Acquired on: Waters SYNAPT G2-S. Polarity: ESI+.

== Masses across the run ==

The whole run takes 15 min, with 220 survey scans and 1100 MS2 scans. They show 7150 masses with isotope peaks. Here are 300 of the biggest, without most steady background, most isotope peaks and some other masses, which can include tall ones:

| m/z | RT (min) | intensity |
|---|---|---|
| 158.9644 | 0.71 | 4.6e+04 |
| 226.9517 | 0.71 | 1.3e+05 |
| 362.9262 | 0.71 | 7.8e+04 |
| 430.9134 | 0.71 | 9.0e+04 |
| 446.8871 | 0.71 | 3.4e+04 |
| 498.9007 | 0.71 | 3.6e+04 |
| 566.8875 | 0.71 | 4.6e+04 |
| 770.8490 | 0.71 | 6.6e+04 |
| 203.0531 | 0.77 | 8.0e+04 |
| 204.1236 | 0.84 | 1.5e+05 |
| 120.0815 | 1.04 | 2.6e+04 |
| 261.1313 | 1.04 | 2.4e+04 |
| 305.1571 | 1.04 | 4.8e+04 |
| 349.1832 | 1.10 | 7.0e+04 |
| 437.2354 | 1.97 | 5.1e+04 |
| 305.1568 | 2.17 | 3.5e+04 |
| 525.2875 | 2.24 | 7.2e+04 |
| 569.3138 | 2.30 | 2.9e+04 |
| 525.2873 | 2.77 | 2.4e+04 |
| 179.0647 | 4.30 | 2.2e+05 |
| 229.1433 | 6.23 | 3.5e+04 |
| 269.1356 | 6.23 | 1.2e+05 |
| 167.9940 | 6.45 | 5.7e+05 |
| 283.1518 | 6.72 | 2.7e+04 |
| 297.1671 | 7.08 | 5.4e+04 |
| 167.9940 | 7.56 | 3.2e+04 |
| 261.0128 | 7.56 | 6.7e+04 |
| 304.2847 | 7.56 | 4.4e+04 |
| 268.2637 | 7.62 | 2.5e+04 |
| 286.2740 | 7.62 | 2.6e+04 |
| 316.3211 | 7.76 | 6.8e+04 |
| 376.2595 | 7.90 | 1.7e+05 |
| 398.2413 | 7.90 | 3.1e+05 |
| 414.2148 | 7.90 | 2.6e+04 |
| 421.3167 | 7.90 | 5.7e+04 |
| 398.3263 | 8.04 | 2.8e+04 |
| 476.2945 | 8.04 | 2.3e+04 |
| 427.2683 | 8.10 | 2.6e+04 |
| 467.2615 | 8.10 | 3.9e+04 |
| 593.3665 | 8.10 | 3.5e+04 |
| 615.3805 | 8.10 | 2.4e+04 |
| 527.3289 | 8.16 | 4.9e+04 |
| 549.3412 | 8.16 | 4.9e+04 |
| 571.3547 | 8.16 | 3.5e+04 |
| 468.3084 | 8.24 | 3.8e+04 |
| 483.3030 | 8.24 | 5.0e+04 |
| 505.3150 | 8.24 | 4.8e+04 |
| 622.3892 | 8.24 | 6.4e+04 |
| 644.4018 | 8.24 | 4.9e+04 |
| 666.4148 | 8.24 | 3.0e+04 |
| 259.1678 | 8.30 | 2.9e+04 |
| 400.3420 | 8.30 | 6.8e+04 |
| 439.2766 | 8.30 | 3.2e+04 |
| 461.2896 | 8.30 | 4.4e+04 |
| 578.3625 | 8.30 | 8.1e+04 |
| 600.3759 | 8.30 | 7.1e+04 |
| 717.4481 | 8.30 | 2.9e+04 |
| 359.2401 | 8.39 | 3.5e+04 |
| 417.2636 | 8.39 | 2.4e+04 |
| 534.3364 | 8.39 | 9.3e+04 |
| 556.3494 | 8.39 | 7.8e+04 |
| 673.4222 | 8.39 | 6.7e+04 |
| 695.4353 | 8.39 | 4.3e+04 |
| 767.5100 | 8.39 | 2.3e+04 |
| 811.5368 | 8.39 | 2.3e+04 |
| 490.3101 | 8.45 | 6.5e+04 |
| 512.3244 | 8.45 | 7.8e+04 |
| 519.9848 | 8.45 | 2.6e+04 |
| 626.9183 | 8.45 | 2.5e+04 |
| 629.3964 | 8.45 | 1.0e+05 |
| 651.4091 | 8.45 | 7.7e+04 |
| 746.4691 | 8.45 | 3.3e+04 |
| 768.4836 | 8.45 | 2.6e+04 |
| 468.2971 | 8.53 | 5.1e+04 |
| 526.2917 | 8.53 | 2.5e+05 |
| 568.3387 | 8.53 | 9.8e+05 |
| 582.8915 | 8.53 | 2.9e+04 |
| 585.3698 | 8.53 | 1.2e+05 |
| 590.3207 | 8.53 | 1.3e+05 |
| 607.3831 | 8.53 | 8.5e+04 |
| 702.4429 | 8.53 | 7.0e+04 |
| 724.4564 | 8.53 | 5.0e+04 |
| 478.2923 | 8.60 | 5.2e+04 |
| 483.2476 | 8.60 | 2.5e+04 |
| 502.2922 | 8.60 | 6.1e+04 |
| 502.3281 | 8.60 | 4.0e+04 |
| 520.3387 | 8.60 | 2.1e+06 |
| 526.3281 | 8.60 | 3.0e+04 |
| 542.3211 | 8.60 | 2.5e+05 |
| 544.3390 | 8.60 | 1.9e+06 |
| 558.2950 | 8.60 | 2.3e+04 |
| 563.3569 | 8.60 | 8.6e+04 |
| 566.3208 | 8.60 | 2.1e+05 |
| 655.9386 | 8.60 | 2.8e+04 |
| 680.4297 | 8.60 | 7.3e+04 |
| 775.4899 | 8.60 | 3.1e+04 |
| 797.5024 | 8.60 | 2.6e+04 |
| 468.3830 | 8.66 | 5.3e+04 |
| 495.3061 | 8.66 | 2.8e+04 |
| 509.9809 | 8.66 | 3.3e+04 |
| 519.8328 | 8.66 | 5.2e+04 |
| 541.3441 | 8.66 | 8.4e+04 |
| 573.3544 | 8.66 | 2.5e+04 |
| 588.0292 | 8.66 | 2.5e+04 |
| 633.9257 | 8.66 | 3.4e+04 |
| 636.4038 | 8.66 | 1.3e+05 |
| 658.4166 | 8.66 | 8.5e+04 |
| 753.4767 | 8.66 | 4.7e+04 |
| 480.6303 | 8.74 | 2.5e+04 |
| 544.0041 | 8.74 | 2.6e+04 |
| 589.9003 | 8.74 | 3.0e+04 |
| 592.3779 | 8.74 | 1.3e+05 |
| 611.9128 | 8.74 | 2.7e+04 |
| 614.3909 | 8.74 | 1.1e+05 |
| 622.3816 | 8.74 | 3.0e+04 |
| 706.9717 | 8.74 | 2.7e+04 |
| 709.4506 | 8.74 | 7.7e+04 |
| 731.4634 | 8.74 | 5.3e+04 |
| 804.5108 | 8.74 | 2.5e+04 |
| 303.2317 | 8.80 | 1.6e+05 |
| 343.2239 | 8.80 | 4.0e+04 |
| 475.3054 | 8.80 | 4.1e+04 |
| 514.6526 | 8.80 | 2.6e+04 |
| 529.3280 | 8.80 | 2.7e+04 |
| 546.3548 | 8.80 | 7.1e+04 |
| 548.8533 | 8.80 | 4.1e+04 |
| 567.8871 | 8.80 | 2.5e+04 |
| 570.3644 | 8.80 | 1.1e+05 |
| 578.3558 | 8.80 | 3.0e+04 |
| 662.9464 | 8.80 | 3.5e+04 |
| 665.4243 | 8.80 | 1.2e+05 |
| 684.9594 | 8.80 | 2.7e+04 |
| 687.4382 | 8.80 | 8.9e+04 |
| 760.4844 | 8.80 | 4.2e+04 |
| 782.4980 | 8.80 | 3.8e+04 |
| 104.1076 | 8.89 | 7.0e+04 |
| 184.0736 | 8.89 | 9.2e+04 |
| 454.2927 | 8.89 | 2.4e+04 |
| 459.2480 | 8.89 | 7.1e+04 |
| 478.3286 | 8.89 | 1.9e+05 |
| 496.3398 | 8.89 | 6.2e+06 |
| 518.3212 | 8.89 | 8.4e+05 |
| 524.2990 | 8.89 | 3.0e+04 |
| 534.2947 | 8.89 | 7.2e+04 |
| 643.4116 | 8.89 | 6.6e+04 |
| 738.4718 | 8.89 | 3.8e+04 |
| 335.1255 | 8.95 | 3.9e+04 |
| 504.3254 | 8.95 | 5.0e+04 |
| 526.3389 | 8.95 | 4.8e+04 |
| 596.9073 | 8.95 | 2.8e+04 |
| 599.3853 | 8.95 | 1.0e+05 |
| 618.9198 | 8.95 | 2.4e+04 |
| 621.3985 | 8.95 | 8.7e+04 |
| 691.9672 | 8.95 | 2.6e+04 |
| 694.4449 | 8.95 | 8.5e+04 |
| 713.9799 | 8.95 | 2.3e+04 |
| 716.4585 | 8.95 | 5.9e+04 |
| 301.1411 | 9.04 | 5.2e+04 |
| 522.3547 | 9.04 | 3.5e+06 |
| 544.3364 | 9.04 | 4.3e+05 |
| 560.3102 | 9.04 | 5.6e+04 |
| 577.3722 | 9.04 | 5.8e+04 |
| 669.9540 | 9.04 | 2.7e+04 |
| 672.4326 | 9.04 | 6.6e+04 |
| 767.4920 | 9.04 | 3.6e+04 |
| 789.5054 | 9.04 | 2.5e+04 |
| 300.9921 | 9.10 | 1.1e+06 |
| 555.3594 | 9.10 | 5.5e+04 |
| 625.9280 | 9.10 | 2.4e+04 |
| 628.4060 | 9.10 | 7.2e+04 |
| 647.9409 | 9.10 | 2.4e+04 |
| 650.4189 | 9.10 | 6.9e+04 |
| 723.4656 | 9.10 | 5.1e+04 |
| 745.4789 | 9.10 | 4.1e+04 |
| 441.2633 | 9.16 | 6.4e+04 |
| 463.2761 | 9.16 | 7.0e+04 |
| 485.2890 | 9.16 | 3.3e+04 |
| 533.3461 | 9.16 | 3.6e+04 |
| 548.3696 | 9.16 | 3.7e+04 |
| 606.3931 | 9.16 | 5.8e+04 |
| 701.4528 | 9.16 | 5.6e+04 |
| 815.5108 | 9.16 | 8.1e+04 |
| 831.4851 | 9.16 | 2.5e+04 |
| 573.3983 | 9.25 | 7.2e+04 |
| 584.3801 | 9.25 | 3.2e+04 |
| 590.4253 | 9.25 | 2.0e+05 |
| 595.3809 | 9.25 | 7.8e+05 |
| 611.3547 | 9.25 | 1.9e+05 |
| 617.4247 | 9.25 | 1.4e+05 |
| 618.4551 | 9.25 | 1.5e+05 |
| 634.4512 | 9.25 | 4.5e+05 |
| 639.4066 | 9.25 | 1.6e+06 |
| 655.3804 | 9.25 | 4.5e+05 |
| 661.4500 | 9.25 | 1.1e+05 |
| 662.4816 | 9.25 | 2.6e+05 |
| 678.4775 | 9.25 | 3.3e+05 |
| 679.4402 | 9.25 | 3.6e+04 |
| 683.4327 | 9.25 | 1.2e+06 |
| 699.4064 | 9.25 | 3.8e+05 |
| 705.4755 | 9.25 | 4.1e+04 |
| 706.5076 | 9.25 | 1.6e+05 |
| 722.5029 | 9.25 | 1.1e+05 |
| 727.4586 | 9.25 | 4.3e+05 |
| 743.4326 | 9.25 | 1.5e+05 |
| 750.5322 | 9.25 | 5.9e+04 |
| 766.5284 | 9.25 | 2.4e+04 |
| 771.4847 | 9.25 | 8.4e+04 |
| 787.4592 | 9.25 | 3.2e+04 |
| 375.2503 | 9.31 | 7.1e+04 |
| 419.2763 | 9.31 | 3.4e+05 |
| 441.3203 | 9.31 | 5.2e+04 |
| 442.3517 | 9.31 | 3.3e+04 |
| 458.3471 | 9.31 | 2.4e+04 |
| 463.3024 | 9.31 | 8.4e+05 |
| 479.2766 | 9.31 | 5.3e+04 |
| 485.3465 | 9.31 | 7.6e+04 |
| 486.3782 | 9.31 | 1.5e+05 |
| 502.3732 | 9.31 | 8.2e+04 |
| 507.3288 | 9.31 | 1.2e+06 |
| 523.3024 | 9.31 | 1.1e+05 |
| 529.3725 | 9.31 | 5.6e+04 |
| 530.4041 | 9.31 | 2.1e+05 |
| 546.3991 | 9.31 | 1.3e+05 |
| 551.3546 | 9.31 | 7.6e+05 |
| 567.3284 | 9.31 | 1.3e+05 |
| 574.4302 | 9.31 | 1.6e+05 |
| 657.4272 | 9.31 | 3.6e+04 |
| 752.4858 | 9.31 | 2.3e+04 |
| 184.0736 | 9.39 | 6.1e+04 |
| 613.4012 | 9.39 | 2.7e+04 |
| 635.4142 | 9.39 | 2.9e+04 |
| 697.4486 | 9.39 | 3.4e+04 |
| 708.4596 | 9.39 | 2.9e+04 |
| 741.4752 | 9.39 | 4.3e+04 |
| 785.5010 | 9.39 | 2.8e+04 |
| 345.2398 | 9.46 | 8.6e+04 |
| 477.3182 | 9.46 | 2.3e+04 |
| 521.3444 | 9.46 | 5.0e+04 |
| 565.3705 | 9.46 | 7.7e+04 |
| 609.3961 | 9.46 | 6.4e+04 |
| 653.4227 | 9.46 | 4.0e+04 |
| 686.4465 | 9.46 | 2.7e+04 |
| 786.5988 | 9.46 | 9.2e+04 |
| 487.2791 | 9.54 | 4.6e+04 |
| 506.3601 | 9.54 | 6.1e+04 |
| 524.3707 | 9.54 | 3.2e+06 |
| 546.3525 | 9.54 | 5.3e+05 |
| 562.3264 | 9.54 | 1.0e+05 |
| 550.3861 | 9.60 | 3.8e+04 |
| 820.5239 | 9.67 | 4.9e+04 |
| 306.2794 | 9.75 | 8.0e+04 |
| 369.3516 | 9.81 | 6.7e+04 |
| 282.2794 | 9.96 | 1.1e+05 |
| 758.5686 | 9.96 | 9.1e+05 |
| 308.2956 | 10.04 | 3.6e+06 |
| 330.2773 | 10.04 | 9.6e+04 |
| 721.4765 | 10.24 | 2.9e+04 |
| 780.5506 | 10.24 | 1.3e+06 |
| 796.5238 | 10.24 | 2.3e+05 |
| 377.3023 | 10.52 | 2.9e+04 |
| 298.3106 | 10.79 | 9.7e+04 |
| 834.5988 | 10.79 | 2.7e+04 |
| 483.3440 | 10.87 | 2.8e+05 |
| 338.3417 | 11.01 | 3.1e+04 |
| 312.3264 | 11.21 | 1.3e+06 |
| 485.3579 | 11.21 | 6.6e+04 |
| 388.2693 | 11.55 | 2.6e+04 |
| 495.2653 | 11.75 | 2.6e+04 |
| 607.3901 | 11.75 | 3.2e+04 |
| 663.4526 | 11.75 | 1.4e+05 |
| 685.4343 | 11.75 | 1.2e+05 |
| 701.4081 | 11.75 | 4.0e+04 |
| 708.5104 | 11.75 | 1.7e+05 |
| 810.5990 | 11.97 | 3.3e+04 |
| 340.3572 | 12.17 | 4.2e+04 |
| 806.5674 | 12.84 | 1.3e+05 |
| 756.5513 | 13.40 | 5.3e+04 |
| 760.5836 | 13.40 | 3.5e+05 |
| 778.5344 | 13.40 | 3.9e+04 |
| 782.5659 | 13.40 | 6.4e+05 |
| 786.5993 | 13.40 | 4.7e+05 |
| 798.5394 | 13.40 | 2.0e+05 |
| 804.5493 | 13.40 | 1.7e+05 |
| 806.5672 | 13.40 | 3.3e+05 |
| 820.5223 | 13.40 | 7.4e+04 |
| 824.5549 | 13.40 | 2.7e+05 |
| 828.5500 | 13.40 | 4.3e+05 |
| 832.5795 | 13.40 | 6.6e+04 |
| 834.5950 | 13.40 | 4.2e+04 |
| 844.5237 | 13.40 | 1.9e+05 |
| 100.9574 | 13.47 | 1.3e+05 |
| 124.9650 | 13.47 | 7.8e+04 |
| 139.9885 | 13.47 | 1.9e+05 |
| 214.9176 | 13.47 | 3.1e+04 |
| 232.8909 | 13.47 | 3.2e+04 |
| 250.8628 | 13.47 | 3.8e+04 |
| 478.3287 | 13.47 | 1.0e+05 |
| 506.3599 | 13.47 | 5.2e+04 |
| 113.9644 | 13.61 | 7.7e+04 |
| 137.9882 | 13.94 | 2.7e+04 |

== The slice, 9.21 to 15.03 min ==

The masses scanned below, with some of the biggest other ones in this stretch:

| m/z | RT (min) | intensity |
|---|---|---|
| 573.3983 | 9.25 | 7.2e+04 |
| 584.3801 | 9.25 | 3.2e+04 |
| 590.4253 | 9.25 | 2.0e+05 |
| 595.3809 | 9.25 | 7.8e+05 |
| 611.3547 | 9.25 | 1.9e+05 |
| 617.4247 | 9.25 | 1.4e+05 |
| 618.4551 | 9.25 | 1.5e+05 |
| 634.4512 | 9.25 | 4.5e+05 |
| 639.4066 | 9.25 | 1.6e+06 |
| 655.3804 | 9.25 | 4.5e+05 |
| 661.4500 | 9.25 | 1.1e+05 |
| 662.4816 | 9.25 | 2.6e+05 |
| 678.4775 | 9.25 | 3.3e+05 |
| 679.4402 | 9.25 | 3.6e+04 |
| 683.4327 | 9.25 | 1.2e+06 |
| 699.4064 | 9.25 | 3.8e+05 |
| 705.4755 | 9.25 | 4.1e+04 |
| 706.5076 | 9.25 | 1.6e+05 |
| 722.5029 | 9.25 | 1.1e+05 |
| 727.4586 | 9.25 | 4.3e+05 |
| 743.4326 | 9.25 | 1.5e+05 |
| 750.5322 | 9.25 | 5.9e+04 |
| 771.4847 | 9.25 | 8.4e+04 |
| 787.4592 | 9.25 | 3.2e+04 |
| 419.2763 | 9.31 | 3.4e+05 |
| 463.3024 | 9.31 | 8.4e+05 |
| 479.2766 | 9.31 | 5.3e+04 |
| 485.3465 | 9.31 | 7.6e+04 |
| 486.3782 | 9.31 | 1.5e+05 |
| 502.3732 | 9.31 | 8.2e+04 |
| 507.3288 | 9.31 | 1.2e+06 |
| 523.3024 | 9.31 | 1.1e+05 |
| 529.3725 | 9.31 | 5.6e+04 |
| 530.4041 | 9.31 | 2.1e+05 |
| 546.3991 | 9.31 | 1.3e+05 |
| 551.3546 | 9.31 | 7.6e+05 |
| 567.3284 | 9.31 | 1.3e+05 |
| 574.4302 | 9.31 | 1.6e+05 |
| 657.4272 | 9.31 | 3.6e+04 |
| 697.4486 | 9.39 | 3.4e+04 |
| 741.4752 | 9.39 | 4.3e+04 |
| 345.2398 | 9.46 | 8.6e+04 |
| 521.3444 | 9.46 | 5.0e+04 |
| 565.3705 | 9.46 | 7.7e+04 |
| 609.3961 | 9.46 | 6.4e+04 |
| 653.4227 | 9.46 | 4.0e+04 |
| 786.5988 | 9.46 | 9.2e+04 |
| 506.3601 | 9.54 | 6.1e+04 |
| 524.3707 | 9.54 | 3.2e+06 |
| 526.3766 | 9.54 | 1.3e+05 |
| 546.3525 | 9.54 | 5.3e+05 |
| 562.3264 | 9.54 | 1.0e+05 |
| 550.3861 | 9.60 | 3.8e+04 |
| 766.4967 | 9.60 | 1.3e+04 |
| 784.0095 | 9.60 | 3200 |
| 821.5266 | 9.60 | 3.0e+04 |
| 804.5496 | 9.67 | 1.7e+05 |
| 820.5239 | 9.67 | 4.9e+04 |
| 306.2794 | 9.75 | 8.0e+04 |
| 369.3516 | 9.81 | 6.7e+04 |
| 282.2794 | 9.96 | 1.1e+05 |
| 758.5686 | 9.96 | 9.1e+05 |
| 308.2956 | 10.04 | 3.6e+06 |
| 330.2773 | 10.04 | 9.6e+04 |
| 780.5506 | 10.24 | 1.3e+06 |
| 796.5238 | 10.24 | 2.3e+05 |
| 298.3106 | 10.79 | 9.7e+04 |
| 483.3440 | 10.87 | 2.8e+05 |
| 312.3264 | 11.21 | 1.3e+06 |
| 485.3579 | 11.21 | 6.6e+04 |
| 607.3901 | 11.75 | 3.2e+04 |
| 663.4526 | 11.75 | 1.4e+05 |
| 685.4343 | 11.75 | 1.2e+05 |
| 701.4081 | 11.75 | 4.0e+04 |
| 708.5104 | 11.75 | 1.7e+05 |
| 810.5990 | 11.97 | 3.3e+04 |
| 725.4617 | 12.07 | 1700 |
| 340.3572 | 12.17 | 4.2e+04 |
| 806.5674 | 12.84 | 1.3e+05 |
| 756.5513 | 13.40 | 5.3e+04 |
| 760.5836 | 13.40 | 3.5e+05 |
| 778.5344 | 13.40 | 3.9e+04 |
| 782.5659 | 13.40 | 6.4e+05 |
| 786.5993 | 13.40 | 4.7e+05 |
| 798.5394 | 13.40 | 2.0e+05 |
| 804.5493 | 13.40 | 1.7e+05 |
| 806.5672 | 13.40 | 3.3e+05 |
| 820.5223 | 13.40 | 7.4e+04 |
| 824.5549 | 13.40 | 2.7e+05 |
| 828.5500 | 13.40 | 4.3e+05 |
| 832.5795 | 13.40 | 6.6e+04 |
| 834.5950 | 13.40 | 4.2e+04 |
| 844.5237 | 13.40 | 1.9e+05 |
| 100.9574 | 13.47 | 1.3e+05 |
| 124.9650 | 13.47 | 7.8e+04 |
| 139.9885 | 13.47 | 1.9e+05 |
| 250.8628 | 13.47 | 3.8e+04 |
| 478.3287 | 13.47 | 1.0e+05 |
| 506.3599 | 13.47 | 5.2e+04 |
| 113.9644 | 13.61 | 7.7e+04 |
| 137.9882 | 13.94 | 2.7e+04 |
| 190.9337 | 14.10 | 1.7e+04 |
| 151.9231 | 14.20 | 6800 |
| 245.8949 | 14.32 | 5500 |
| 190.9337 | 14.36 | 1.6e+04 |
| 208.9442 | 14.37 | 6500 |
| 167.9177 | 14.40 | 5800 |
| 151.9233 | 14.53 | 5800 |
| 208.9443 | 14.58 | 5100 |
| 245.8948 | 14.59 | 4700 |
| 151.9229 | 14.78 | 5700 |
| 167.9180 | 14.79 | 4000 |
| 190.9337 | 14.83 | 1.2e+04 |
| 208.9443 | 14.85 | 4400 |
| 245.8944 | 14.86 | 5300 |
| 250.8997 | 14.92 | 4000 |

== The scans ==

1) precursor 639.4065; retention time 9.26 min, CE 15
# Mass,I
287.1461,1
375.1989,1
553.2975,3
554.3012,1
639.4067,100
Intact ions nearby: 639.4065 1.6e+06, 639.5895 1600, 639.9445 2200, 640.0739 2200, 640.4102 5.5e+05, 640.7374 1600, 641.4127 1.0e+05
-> Tentative composition C33H60NaO10+. This scan alone may not settle the call. Confidence 0.70.
Peak assignments:
- m/z 639.4067 C33H60NaO10+ precursor
- m/z 553.2975 C27H46NaO10+ loss of C6H14
- m/z 375.1989 C16H32NaO8+
- m/z 287.1461 C12H24NaO6+

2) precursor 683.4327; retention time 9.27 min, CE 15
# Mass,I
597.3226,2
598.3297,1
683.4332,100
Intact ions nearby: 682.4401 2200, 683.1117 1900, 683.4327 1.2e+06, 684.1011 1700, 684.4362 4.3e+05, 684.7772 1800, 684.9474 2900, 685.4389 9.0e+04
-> Tentatively CCCCCCCCCc1ccc(OCCOCCOCCOCCOCCOCCOCCOCCOCCOCCO)cc1 (C35H64O11, [M+Na]+). Another ion of the same compound would help confirm this. Confidence 0.62.
Peak assignments:
- m/z 683.4332 C35H64NaO11+ precursor
- m/z 598.3297 C29H51NaO11+•
- m/z 597.3226 C29H50NaO11+ loss of C6H14

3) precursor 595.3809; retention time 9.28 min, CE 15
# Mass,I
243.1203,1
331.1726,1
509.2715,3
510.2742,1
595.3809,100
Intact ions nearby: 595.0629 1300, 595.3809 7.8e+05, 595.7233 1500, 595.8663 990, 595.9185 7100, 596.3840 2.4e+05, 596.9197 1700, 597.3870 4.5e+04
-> Tentative composition C31H56NaO9+. Confidence 0.52.
Candidates for C31H56O9 [M+Na]+, with the chance of each:
- 0.06 CCCCCCC(C)(C)c1ccc(OCCOCCOCCOCCOCCOCCOCCOCCO)cc1
- 0.04 COCCOCCOCCOCCOCCOCCOCCOCCOc1ccc(C(C)(C)CC(C)(C)C)cc1 (in silico)
- 0.90 none of these
Peak assignments:
- m/z 595.3809 C31H56NaO9+ precursor
- m/z 509.2715 C25H42NaO9+ loss of C6H14
- m/z 331.1726 C14H28NaO7+
- m/z 243.1203 C10H20NaO5+

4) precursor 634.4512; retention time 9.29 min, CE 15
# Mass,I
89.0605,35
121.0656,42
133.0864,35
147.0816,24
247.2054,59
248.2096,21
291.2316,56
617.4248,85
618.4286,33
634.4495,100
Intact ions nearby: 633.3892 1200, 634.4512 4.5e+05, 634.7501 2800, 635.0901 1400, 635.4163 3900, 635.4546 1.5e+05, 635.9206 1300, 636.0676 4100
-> Appears at about the same time as scan 1, and the two masses fit one molecule, C33H60O10, as [M+Na]+ there and [M+NH4]+ here. C33H60O10, [M+NH4]+: Nonoxynol-9 or an isomer (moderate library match). CCCCCCCCCc1ccc(OCCOCCOCCOCCOCCOCCOCCOCCOCCO)cc1.
Peak assignments:
- m/z 634.4495 C33H64NO10+ precursor
- m/z 617.4248 C33H61O10+ loss of NH3
- m/z 291.2316 C19H31O2+
- m/z 247.2054 C17H27O+
- m/z 147.0816 C10H11O+
- m/z 133.0864 C6H13O3+
- m/z 121.0656 C8H9O+
- m/z 89.0605 C4H9O2+

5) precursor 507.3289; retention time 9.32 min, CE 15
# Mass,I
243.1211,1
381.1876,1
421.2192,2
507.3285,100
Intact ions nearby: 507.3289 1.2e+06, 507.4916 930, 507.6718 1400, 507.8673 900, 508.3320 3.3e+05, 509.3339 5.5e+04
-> Tentative composition C27H48NaO7+. Confidence 0.64.
Peak assignments:
- m/z 507.3285 C27H48NaO7+ precursor
- m/z 421.2192 C21H34NaO7+ loss of C6H14
- m/z 381.1876 C18H30NaO7+
- m/z 243.1211 C10H20NaO5+

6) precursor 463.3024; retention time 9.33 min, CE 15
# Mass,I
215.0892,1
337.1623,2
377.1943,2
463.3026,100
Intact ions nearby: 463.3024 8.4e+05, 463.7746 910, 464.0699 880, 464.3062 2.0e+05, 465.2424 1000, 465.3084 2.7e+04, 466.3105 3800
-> Likely formula C25H44O6 ([M+Na]+, ion C25H44NaO6+). Confidence 0.91. Class: Benzene and substituted derivatives. This scan alone may not settle the call.
Candidates for C25H44O6 [M+Na]+, with the chance of each:
- 0.25 CCCCCCC(C)(C)c1ccc(OCCOCCOCCOCCOCCO)cc1
- 0.03 CCC(C)(CC(C)(C)C)c1ccc(OCCOCCOCCOCCOCCO)cc1 (in silico)
- 0.72 none of these
Peak assignments:
- m/z 463.3026 C25H44NaO6+ precursor
- m/z 377.1943 C19H30NaO6+ loss of C6H14
- m/z 337.1623 C16H26NaO6+
- m/z 215.0892 C8H16NaO5+

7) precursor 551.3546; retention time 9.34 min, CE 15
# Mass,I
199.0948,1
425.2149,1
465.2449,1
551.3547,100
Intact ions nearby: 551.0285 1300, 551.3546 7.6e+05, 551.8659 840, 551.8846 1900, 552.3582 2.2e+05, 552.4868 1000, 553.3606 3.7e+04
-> Likely formula C29H52O8 ([M+Na]+, ion C29H52NaO8+). Confidence 0.79.
Candidates for C29H52O8 [M+Na]+, with the chance of each:
- 0.46 CCCCCCC(C)(C)c1ccc(OCCOCCOCCOCCOCCOCCOCCO)cc1
- 0.54 none of these
Peak assignments:
- m/z 551.3547 C29H52NaO8+ precursor
- m/z 465.2449 C23H38NaO8+ loss of C6H14
- m/z 425.2149 C20H34NaO8+
- m/z 199.0948 C8H16NaO4+

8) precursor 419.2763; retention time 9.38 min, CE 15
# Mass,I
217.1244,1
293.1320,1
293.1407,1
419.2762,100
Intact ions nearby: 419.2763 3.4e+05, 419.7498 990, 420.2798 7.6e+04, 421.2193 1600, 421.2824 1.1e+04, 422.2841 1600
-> Tentative composition C23H40NaO5+. This scan alone may not settle the call.

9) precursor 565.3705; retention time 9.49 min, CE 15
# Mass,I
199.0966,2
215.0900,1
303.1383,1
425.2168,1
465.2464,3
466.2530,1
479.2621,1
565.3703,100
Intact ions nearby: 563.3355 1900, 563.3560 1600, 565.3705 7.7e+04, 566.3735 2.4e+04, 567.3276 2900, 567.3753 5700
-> Formula candidates: C30H54NaO8+, score 0.47.

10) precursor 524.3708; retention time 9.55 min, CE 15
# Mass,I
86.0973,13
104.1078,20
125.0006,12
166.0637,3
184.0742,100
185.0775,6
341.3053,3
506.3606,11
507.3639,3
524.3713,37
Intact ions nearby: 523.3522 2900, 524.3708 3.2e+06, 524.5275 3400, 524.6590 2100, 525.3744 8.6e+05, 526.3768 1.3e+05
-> [M+H]+ of LPC 18:0, C26H54NO7P (rule-based lipid annotation).
Peak assignments:
- m/z 524.3713 C26H55NO7P+ precursor
- m/z 506.3606 C26H53NO6P+ loss of H2O
- m/z 184.0742 C5H15NO4P+
- m/z 125.0006 C2H6O4P+
- m/z 104.1078 C5H14NO+
- m/z 86.0973 C5H12N+

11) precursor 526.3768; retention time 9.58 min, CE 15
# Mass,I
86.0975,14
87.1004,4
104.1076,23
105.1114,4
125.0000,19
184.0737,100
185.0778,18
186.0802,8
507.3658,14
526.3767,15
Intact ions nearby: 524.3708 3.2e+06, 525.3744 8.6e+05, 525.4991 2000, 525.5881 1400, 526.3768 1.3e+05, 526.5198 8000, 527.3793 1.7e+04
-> The ion is C26H55NO7P+. The selected precursor is its M+2 isotope peak. Confidence 0.95.

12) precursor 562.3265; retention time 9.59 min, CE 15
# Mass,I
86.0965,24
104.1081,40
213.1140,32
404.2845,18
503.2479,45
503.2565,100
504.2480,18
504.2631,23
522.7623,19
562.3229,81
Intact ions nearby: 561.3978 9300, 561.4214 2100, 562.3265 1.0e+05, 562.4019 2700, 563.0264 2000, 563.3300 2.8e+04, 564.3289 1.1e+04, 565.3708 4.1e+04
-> Appears at about the same time as scan 10, and together they fit one molecule, C26H54NO7P, as [M+H]+ there and [M+K]+ here. From this scan alone: Neutral losses: C3H9N to 503.2565.

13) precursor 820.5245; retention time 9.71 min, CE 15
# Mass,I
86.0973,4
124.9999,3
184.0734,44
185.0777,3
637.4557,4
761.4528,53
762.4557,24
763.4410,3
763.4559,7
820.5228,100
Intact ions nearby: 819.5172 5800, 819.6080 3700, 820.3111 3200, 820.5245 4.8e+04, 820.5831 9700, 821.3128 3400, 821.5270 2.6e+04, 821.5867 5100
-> Neutral losses: C3H9N to 761.4528. The spectrum may be mixed.

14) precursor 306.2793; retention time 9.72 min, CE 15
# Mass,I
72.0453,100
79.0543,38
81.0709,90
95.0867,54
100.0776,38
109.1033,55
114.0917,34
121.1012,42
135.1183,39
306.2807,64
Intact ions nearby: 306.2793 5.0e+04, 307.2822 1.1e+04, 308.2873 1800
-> A weak lead: FA 18:3 amide of dimethylamine, C20H35NO, [M+H]+. Confidence 0.53.
Peak assignments:
- m/z 306.2807 C20H36NO+ precursor
- m/z 121.1012 C9H13+
- m/z 114.0917 C6H12NO+
- m/z 95.0867 C7H11+
- m/z 81.0709 C6H9+
- m/z 79.0543 C6H7+
- m/z 72.0453 C3H6NO+

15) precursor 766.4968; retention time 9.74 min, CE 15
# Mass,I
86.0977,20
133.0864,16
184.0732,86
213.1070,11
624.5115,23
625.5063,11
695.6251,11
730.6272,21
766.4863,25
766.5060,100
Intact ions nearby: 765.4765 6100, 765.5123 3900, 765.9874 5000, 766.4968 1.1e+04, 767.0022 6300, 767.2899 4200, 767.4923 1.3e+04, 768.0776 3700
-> Tentative composition C42H73NO9P+. Confidence 0.59. The spectrum may be mixed.
Peak assignments:
- m/z 766.5060 C42H73NO9P+ precursor
- m/z 184.0732 C5H15NO4P+
- m/z 86.0977 C5H12N+

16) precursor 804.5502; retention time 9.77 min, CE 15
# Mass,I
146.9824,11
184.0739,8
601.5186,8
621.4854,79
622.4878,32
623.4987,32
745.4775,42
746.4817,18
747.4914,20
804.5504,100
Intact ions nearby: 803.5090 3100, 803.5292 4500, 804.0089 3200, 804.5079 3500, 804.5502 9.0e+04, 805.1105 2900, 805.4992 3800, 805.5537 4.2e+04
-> A weak lead: PC 36:4, C44H80NO8P, [M+Na]+. Confidence 0.55.
Peak assignments:
- m/z 804.5504 C44H80NNaO8P+ precursor
- m/z 747.4914 C41H73NaO8P+ loss of C3H7N
- m/z 745.4775 C41H71NaO8P+ loss of C3H9N
- m/z 146.9824 C2H5NaO4P+

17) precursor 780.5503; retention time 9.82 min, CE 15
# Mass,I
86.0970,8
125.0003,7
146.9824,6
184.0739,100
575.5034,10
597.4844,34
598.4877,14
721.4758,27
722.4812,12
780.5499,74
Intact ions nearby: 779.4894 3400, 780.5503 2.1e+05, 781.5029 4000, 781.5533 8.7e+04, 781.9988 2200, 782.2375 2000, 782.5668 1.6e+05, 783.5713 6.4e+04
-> Tentative composition C42H80NNaO8P+. Confidence 0.62.
Peak assignments:
- m/z 780.5499 C42H80NNaO8P+ precursor
- m/z 721.4758 C39H71NaO8P+ loss of C3H9N
- m/z 146.9824 C2H5NaO4P+
- m/z 86.0970 C5H12N+

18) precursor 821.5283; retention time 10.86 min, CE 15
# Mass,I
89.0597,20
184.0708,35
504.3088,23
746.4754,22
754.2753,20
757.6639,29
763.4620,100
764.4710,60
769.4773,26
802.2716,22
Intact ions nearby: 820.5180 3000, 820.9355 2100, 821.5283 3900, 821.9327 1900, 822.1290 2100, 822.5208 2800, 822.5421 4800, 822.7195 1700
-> No confident match or formula. The spectrum may be mixed.

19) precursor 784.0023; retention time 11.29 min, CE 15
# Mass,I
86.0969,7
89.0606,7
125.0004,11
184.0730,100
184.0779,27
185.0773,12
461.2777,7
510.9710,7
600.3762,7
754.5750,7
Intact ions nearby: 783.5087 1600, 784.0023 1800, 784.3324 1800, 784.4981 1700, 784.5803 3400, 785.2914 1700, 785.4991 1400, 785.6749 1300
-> Not annotated. The spectrum may be mixed.

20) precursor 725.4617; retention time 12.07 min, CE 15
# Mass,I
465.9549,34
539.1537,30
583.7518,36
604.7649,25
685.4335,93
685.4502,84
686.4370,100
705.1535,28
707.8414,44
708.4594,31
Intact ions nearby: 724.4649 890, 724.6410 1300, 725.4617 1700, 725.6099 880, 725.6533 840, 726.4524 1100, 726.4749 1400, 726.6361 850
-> Not annotated. The spectrum may be mixed.

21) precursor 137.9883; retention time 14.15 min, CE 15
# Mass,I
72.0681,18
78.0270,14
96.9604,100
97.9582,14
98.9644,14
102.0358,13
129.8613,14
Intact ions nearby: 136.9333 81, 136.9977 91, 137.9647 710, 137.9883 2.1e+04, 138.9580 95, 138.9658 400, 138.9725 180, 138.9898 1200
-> Reads as inorganic or metal-containing ion. Confidence 0.80.

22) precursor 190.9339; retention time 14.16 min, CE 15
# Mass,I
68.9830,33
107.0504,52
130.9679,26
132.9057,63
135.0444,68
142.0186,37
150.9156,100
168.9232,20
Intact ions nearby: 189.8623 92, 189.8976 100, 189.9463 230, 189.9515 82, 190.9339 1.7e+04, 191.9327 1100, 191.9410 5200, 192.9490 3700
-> Reads as inorganic or metal-containing ion. This scan alone may not settle the call. Confidence 0.76.

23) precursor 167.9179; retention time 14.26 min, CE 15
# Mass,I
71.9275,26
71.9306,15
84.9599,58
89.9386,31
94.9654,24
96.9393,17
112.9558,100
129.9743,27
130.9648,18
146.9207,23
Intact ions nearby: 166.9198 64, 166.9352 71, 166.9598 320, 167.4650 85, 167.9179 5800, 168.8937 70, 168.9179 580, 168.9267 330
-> Reads as inorganic or metal-containing ion. This scan alone may not settle the call. Confidence 0.78.

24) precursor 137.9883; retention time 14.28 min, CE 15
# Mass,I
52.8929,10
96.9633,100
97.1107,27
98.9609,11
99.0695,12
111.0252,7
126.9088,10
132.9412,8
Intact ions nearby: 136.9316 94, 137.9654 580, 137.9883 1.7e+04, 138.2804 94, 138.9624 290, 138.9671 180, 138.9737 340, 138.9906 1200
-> Reads as inorganic or metal-containing ion. This scan alone may not settle the call. Confidence 0.78.

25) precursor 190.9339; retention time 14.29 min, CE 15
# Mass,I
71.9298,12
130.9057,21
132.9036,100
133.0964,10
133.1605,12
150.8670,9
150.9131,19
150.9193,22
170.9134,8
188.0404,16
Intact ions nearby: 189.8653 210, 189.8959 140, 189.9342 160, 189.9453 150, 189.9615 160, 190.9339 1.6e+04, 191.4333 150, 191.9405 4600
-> No confident match or formula.

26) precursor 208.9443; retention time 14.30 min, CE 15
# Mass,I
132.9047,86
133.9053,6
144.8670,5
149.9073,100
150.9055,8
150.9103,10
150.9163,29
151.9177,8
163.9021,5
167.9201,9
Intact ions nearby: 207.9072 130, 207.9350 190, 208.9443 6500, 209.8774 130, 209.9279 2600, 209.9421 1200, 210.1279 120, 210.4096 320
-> Reads as inorganic or metal-containing ion. Confidence 0.80.

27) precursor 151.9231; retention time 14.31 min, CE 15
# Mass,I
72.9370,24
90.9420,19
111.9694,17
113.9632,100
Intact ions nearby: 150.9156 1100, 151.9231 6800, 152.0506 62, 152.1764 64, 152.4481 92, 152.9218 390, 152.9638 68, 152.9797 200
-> Reads as inorganic or metal-containing ion. This scan alone may not settle the call. Confidence 0.77.

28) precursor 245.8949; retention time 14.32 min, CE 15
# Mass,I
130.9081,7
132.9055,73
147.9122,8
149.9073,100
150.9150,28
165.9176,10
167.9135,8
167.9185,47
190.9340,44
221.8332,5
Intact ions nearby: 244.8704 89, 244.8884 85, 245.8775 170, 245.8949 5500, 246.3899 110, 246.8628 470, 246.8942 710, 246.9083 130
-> Reads as inorganic or metal-containing ion. Confidence 0.80.

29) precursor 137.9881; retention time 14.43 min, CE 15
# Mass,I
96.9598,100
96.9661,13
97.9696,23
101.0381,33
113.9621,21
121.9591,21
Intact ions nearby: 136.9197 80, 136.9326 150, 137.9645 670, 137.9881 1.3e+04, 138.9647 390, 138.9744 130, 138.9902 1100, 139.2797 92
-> Reads as inorganic or metal-containing ion. This scan alone may not settle the call. Confidence 0.78.

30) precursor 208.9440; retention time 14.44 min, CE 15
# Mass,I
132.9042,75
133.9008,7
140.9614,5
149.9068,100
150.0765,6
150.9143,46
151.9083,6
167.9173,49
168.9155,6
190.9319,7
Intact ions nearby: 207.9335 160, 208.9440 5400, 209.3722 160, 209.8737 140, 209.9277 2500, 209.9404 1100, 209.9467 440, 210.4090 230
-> Reads as inorganic or metal-containing ion. Confidence 0.80.

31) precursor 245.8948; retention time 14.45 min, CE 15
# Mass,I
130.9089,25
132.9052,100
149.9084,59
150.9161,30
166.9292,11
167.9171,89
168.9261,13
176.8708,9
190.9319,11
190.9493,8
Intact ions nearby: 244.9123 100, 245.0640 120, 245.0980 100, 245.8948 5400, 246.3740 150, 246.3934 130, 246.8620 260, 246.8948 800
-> Reads as inorganic or metal-containing ion. Confidence 0.80.

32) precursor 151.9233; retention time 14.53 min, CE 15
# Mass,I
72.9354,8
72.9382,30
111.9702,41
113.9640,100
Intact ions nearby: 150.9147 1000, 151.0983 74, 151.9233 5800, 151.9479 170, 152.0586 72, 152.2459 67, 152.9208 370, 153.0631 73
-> Reads as inorganic or metal-containing ion. This scan alone may not settle the call. Confidence 0.76.

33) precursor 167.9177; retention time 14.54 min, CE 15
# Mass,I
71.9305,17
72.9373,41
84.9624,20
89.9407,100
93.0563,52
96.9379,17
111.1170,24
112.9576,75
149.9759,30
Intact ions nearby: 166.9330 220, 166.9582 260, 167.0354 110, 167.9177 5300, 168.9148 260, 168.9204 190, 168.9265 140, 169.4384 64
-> Reads as inorganic or metal-containing ion. Confidence 0.80.

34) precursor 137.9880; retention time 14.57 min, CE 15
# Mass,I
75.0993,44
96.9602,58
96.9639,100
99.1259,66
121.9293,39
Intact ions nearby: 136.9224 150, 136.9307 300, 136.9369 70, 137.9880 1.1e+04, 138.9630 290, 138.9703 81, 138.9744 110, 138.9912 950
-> Reads as inorganic or metal-containing ion. This scan alone may not settle the call. Confidence 0.78.

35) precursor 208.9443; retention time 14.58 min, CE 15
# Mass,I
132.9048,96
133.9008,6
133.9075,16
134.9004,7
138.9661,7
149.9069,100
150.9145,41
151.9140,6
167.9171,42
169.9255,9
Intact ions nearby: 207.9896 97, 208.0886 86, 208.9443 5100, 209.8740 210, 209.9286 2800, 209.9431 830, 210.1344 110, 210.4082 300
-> Reads as inorganic or metal-containing ion. Confidence 0.80.

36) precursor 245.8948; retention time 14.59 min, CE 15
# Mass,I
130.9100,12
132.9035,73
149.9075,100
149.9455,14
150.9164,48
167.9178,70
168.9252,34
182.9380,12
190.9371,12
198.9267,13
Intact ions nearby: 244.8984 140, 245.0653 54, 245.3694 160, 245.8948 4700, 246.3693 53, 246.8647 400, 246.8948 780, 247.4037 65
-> Reads as inorganic or metal-containing ion. Confidence 0.80.

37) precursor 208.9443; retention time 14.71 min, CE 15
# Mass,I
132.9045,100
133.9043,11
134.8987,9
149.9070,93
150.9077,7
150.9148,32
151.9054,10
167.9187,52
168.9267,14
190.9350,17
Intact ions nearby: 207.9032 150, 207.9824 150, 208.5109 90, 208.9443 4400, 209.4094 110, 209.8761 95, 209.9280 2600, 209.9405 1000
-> Reads as inorganic or metal-containing ion. Confidence 0.80.

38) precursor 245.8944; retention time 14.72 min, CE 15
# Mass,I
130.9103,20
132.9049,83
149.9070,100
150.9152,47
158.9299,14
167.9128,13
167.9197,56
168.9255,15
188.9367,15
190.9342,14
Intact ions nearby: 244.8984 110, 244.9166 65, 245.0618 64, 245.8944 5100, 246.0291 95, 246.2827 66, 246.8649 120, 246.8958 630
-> Reads as inorganic or metal-containing ion. Confidence 0.80.

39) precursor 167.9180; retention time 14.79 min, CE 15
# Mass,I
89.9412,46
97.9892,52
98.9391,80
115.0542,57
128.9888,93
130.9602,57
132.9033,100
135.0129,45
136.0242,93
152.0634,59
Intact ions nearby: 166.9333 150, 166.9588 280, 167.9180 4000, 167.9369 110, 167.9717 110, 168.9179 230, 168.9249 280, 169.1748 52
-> Reads as inorganic or metal-containing ion. This scan alone may not settle the call. Confidence 0.78.

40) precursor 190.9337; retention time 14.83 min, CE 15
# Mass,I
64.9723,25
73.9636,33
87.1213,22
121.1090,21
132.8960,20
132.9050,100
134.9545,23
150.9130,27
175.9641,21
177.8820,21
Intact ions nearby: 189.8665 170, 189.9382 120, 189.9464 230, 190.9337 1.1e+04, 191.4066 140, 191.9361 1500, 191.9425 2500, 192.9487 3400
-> Reads as inorganic or metal-containing ion. This scan alone may not settle the call. Confidence 0.78.

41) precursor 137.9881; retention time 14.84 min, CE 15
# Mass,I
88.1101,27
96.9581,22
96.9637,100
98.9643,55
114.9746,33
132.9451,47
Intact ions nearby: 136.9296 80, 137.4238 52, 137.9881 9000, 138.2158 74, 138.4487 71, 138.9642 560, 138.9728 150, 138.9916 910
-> Reads as inorganic or metal-containing ion. This scan alone may not settle the call. Confidence 0.78.

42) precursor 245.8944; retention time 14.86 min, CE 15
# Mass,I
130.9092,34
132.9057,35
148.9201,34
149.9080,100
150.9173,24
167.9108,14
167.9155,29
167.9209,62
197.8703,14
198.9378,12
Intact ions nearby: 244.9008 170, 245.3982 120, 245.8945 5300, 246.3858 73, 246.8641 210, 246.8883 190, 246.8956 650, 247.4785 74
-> Reads as inorganic or metal-containing ion. This scan alone may not settle the call. Confidence 0.78.

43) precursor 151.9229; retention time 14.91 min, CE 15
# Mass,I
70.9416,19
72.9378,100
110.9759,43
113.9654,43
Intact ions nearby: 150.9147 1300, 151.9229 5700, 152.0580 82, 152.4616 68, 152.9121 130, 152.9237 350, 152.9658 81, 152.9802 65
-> Reads as inorganic or metal-containing ion. This scan alone may not settle the call. Confidence 0.78.

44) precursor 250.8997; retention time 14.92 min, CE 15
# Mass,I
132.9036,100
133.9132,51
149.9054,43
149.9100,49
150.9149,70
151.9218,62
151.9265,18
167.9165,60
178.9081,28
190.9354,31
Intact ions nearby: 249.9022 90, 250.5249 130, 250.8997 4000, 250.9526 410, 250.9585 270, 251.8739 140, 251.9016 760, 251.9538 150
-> Reads as inorganic or metal-containing ion. This scan alone may not settle the call. Confidence 0.78.

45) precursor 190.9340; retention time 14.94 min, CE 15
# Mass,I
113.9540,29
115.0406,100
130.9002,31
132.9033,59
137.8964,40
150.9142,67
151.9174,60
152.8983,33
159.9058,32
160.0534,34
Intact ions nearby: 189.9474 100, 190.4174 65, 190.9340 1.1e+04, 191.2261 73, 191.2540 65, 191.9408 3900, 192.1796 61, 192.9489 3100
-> Reads as inorganic or metal-containing ion. This scan alone may not settle the call. Confidence 0.77.

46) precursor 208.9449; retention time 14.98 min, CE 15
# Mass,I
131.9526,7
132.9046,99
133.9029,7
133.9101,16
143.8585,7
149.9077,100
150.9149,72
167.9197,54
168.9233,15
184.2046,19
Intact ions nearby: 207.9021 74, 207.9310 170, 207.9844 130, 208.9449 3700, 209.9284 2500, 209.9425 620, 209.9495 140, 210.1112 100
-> Reads as inorganic or metal-containing ion. Confidence 0.80.

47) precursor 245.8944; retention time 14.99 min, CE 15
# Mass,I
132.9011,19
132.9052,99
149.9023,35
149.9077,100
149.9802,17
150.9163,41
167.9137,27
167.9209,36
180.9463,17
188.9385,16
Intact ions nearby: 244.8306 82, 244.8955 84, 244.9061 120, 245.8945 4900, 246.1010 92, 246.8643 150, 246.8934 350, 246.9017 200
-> Reads as inorganic or metal-containing ion. This scan alone may not settle the call. Confidence 0.78.

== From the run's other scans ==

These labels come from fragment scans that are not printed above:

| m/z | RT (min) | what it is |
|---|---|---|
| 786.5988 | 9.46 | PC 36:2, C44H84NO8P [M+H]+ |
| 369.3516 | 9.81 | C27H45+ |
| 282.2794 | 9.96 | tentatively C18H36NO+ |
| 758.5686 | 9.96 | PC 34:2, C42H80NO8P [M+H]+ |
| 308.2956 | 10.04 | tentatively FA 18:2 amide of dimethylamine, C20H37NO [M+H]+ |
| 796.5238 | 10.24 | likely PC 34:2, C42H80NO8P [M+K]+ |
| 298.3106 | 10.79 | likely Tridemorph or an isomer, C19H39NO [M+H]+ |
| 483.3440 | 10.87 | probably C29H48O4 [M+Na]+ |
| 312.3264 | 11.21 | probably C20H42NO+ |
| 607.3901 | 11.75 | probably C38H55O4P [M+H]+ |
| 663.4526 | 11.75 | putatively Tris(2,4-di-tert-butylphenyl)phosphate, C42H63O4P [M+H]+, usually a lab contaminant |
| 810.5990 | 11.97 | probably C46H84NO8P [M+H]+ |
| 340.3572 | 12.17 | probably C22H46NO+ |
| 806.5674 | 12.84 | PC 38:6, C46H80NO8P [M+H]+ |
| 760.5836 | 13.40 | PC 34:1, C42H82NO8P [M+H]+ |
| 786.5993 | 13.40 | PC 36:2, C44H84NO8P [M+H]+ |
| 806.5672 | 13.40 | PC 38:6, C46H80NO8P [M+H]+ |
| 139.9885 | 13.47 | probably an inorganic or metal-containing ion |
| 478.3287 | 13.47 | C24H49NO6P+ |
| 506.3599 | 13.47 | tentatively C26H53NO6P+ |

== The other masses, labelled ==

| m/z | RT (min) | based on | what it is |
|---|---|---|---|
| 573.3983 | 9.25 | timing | probably [M+H]+ of the molecule that gives 595.3809 (tentatively C31H56O9), in a PEG-type series, so probably a contaminant |
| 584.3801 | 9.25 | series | likely an ethoxylated polymer, in a series with steps of C2H4O |
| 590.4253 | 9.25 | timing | probably [M+NH4]+ of the molecule that gives 595.3809 (tentatively C31H56O9), in a PEG-type series, so probably a contaminant |
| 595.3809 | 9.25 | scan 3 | tentatively C31H56NaO9+, which with 573.3983, 590.4253 and 611.3547 fits [M+Na]+ of C31H56O9, in a PEG-type series, so probably a contaminant |
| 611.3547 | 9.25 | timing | probably [M+K]+ of the molecule that gives 595.3809 (tentatively C31H56O9), in a PEG-type series, so probably a contaminant |
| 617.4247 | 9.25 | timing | probably [M+H]+ of the molecule that gives 634.4512 (tentatively Nonoxynol-9 or an isomer), usually a lab contaminant |
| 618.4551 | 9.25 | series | likely an ethoxylated polymer, in a series with steps of C2H4O |
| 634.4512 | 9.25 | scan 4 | tentatively Nonoxynol-9 or an isomer, C33H60O10 [M+NH4]+, usually a lab contaminant |
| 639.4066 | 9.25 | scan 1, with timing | probably [M+Na]+ of the molecule that gives 634.4512 (tentatively Nonoxynol-9 or an isomer), usually a lab contaminant |
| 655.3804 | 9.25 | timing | probably [M+K]+ of the molecule that gives 634.4512 (tentatively Nonoxynol-9 or an isomer), usually a lab contaminant |
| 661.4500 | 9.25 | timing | probably [M+H]+ of the molecule that gives 683.4327 (C35H64O11), usually a lab contaminant |
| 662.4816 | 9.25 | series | likely an ethoxylated polymer, in a series with steps of C2H4O |
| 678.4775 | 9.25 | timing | probably [M+NH4]+ of the molecule that gives 683.4327 (C35H64O11), usually a lab contaminant |
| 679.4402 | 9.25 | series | likely an ethoxylated polymer, in a series with steps of C2H4O |
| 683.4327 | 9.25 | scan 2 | tentatively CCCCCCCCCc1ccc(OCCOCCOCCOCCOCCOCCOCCOCCOCCOCCO)cc1, C35H64O11 [M+Na]+, usually a lab contaminant |
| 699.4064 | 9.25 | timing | probably [M+K]+ of the molecule that gives 683.4327 (C35H64O11), usually a lab contaminant |
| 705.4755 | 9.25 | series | likely an ethoxylated polymer, in a series with steps of C2H4O |
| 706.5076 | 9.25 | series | likely an ethoxylated polymer, in a series with steps of C2H4O |
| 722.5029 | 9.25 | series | likely an ethoxylated polymer, in a series with steps of C2H4O |
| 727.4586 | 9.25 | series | likely an ethoxylated polymer, in a series with steps of C2H4O |
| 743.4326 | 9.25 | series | likely an ethoxylated polymer, in a series with steps of C2H4O |
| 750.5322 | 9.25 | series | likely an ethoxylated polymer, in a series with steps of C2H4O |
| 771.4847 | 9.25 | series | likely an ethoxylated polymer, in a series with steps of C2H4O |
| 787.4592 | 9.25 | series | likely an ethoxylated polymer, in a series with steps of C2H4O |
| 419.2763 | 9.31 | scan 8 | tentatively C23H40NaO5+, in a PEG-type series, so probably a contaminant |
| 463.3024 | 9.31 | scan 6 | probably C25H44O6 [M+Na]+, in a PEG-type series, so probably a contaminant |
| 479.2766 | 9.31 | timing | probably [M+K]+ of the molecule that gives 463.3024 (C25H44O6), in a PEG-type series, so probably a contaminant |
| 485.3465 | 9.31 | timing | probably [M+H]+ of the molecule that gives 507.3288 (tentatively C27H48O7), in a PEG-type series, so probably a contaminant |
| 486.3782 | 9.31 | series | likely an ethoxylated polymer, in a series with steps of C2H4O |
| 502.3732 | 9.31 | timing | probably [M+NH4]+ of the molecule that gives 507.3288 (tentatively C27H48O7), in a PEG-type series, so probably a contaminant |
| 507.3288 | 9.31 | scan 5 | tentatively C27H48NaO7+, which with 485.3465, 502.3732 and 523.3024 fits [M+Na]+ of C27H48O7, in a PEG-type series, so probably a contaminant |
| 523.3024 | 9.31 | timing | probably [M+K]+ of the molecule that gives 507.3288 (tentatively C27H48O7), in a PEG-type series, so probably a contaminant |
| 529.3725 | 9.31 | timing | probably [M+H]+ of the molecule that gives 551.3546 (C29H52O8), in a PEG-type series, so probably a contaminant |
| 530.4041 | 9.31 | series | likely an ethoxylated polymer, in a series with steps of C2H4O |
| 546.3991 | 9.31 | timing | probably [M+NH4]+ of the molecule that gives 551.3546 (C29H52O8), in a PEG-type series, so probably a contaminant |
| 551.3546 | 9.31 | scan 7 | probably C29H52O8 [M+Na]+, in a PEG-type series, so probably a contaminant |
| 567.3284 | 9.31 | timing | probably [M+K]+ of the molecule that gives 551.3546 (C29H52O8), in a PEG-type series, so probably a contaminant |
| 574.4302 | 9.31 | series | likely an ethoxylated polymer, in a series with steps of C2H4O |
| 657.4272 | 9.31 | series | likely an ethoxylated polymer, in a series with steps of C2H4O |
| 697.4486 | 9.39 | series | likely an ethoxylated polymer, in a series with steps of C2H4O |
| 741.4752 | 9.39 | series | likely an ethoxylated polymer, in a series with steps of C2H4O |
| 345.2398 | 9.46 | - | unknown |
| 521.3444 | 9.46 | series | likely an ethoxylated polymer, in a series with steps of C2H4O |
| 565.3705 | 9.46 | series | likely an ethoxylated polymer, in a series with steps of C2H4O |
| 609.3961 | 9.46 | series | likely an ethoxylated polymer, in a series with steps of C2H4O |
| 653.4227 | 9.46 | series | likely an ethoxylated polymer, in a series with steps of C2H4O |
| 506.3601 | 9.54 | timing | probably [M+H-H2O]+ of the molecule that gives 524.3707 (LPC 18:0) |
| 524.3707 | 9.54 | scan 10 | LPC 18:0, C26H54NO7P [M+H]+ |
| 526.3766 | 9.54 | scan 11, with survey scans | probably an isotope peak of 524.3707 |
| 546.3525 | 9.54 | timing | probably [M+Na]+ of the molecule that gives 524.3707 (LPC 18:0) |
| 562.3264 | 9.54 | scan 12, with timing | probably [M+K]+ of the molecule that gives 524.3707 (LPC 18:0) |
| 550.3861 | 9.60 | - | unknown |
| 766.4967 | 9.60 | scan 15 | tentatively C42H73NO9P+ (the spectrum may be mixed) |
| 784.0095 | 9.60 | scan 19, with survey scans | probably an isotope peak of 782.0063 |
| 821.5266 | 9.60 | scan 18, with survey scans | probably an isotope peak of 820.5239 |
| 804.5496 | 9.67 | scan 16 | tentatively PC 36:4, C44H80NO8P [M+Na]+ |
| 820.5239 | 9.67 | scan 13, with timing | probably [M+K]+ of the molecule that gives 804.5496 (tentatively PC 36:4) |
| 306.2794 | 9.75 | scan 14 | tentatively FA 18:3 amide of dimethylamine, C20H35NO [M+H]+ |
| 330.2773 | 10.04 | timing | probably [M+Na]+ of the molecule that gives 308.2956 (tentatively FA 18:2 amide of dimethylamine) |
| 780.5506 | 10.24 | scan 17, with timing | probably [M+Na]+ of the molecule that gives 796.5238 (likely PC 34:2) |
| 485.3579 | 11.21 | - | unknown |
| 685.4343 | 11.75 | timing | probably [M+Na]+ of the molecule that gives 663.4526 (putatively Tris(2,4-di-tert-butylphenyl)phosphate), usually a lab contaminant |
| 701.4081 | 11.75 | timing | probably [M+K]+ of the molecule that gives 663.4526 (putatively Tris(2,4-di-tert-butylphenyl)phosphate), usually a lab contaminant |
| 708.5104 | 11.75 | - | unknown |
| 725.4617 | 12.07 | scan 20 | unknown |
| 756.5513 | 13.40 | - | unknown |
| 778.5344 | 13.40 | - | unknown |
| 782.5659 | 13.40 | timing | probably [M+Na]+ of the molecule that gives 760.5836 (PC 34:1) |
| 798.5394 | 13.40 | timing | probably [M+K]+ of the molecule that gives 760.5836 (PC 34:1) |
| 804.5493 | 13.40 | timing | probably [M+2Na-H]+ of the molecule that gives 760.5836 (PC 34:1) |
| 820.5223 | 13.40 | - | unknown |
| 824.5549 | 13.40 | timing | probably [M+K]+ of the molecule that gives 786.5993 (PC 36:2) |
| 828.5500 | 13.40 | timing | probably [M+Na]+ of the molecule that gives 806.5672 (PC 38:6) |
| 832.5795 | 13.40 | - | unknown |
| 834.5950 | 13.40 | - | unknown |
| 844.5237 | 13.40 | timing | probably [M+K]+ of the molecule that gives 806.5672 (PC 38:6) |
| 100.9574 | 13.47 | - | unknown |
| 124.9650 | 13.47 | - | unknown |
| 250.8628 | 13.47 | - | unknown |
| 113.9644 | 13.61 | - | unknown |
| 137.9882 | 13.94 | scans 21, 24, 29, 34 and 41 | probably an inorganic or metal-containing ion |
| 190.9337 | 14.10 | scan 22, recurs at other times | probably an inorganic or metal-containing ion (perhaps background, or a peak's tail) |
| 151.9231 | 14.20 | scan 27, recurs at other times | probably an inorganic or metal-containing ion (perhaps background, or a peak's tail) |
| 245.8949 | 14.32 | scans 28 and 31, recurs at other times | probably an inorganic or metal-containing ion (perhaps background, or a peak's tail) |
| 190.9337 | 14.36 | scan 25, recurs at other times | unknown (perhaps background, or a peak's tail) |
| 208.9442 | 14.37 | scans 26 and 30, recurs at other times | probably an inorganic or metal-containing ion (perhaps background, or a peak's tail) |
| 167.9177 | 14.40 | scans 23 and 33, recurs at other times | probably an inorganic or metal-containing ion (perhaps background, or a peak's tail) |
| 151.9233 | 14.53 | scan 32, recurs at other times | probably an inorganic or metal-containing ion (perhaps background, or a peak's tail) |
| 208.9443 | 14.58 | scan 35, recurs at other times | probably an inorganic or metal-containing ion (perhaps background, or a peak's tail) |
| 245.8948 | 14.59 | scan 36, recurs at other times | probably an inorganic or metal-containing ion (perhaps background, or a peak's tail) |
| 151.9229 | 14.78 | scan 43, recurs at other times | probably an inorganic or metal-containing ion (perhaps background, or a peak's tail) |
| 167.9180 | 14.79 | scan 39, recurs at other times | probably an inorganic or metal-containing ion (perhaps background, or a peak's tail) |
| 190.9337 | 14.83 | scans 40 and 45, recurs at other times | probably an inorganic or metal-containing ion (perhaps background, or a peak's tail) |
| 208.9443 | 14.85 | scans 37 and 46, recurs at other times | probably an inorganic or metal-containing ion (perhaps background, or a peak's tail) |
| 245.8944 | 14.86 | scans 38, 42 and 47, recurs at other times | probably an inorganic or metal-containing ion (perhaps background, or a peak's tail) |
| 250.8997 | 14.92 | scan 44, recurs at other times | probably an inorganic or metal-containing ion (perhaps background, or a peak's tail) |

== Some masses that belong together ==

- At 9.25 min, 4 masses probably come from one molecule, tentatively CCCCCCCCCc1ccc(OCCOCCOCCOCCOCCOCCOCCOCCOCCOCCO)cc1 (C35H64O11), usually a lab contaminant: 683.4327 [M+Na]+, 661.4500 [M+H]+, 678.4775 [M+NH4]+ and 699.4064 [M+K]+.
- At 9.25 min, 4 masses probably come from one molecule, tentatively Nonoxynol-9 or an isomer (C33H60O10), usually a lab contaminant: 634.4512 [M+NH4]+, 617.4247 [M+H]+, 639.4066 [M+Na]+ and 655.3804 [M+K]+.
- At 9.25 min, 4 masses probably come from one molecule, C31H56O9, in a PEG-type series, so probably a contaminant: 595.3809 [M+Na]+, 573.3983 [M+H]+, 590.4253 [M+NH4]+ and 611.3547 [M+K]+.
- At 9.31 min, 2 masses probably come from one molecule, C25H44O6, in a PEG-type series, so probably a contaminant: 463.3024 [M+Na]+ and 479.2766 [M+K]+.
- At 9.31 min, 4 masses probably come from one molecule, C29H52O8, in a PEG-type series, so probably a contaminant: 551.3546 [M+Na]+, 529.3725 [M+H]+, 546.3991 [M+NH4]+ and 567.3284 [M+K]+.
- At 9.31 min, 4 masses probably come from one molecule, C27H48O7, in a PEG-type series, so probably a contaminant: 507.3288 [M+Na]+, 485.3465 [M+H]+, 502.3732 [M+NH4]+ and 523.3024 [M+K]+.
- At 9.54 min, 4 masses probably come from one molecule, LPC 18:0 (C26H54NO7P): 524.3707 [M+H]+, 546.3525 [M+Na]+, 562.3264 [M+K]+ and 506.3601 [M+H-H2O]+.
- At 9.67 min, 2 masses probably come from one molecule, tentatively PC 36:4 (C44H80NO8P): 804.5496 [M+Na]+ and 820.5239 [M+K]+.
- At 10.04 min, 2 masses probably come from one molecule, tentatively FA 18:2 amide of dimethylamine (C20H37NO): 308.2956 [M+H]+ and 330.2773 [M+Na]+.
- At 10.24 min, 2 masses probably come from one molecule, likely PC 34:2 (C42H80NO8P): 796.5238 [M+K]+ and 780.5506 [M+Na]+.
- At 11.75 min, 3 masses probably come from one molecule, putatively Tris(2,4-di-tert-butylphenyl)phosphate (C42H63O4P), usually a lab contaminant: 663.4526 [M+H]+, 685.4343 [M+Na]+ and 701.4081 [M+K]+.
- At 13.40 min, 2 masses probably come from one molecule, PC 36:2 (C44H84NO8P): 786.5993 [M+H]+ and 824.5549 [M+K]+.
- At 13.40 min, 4 masses probably come from one molecule, PC 34:1 (C42H82NO8P): 760.5836 [M+H]+, 782.5659 [M+Na]+, 798.5394 [M+K]+ and 804.5493 [M+2Na-H]+.
- At 13.40 min, 3 masses probably come from one molecule, PC 38:6 (C46H80NO8P): 806.5672 [M+H]+, 828.5500 [M+Na]+ and 844.5237 [M+K]+.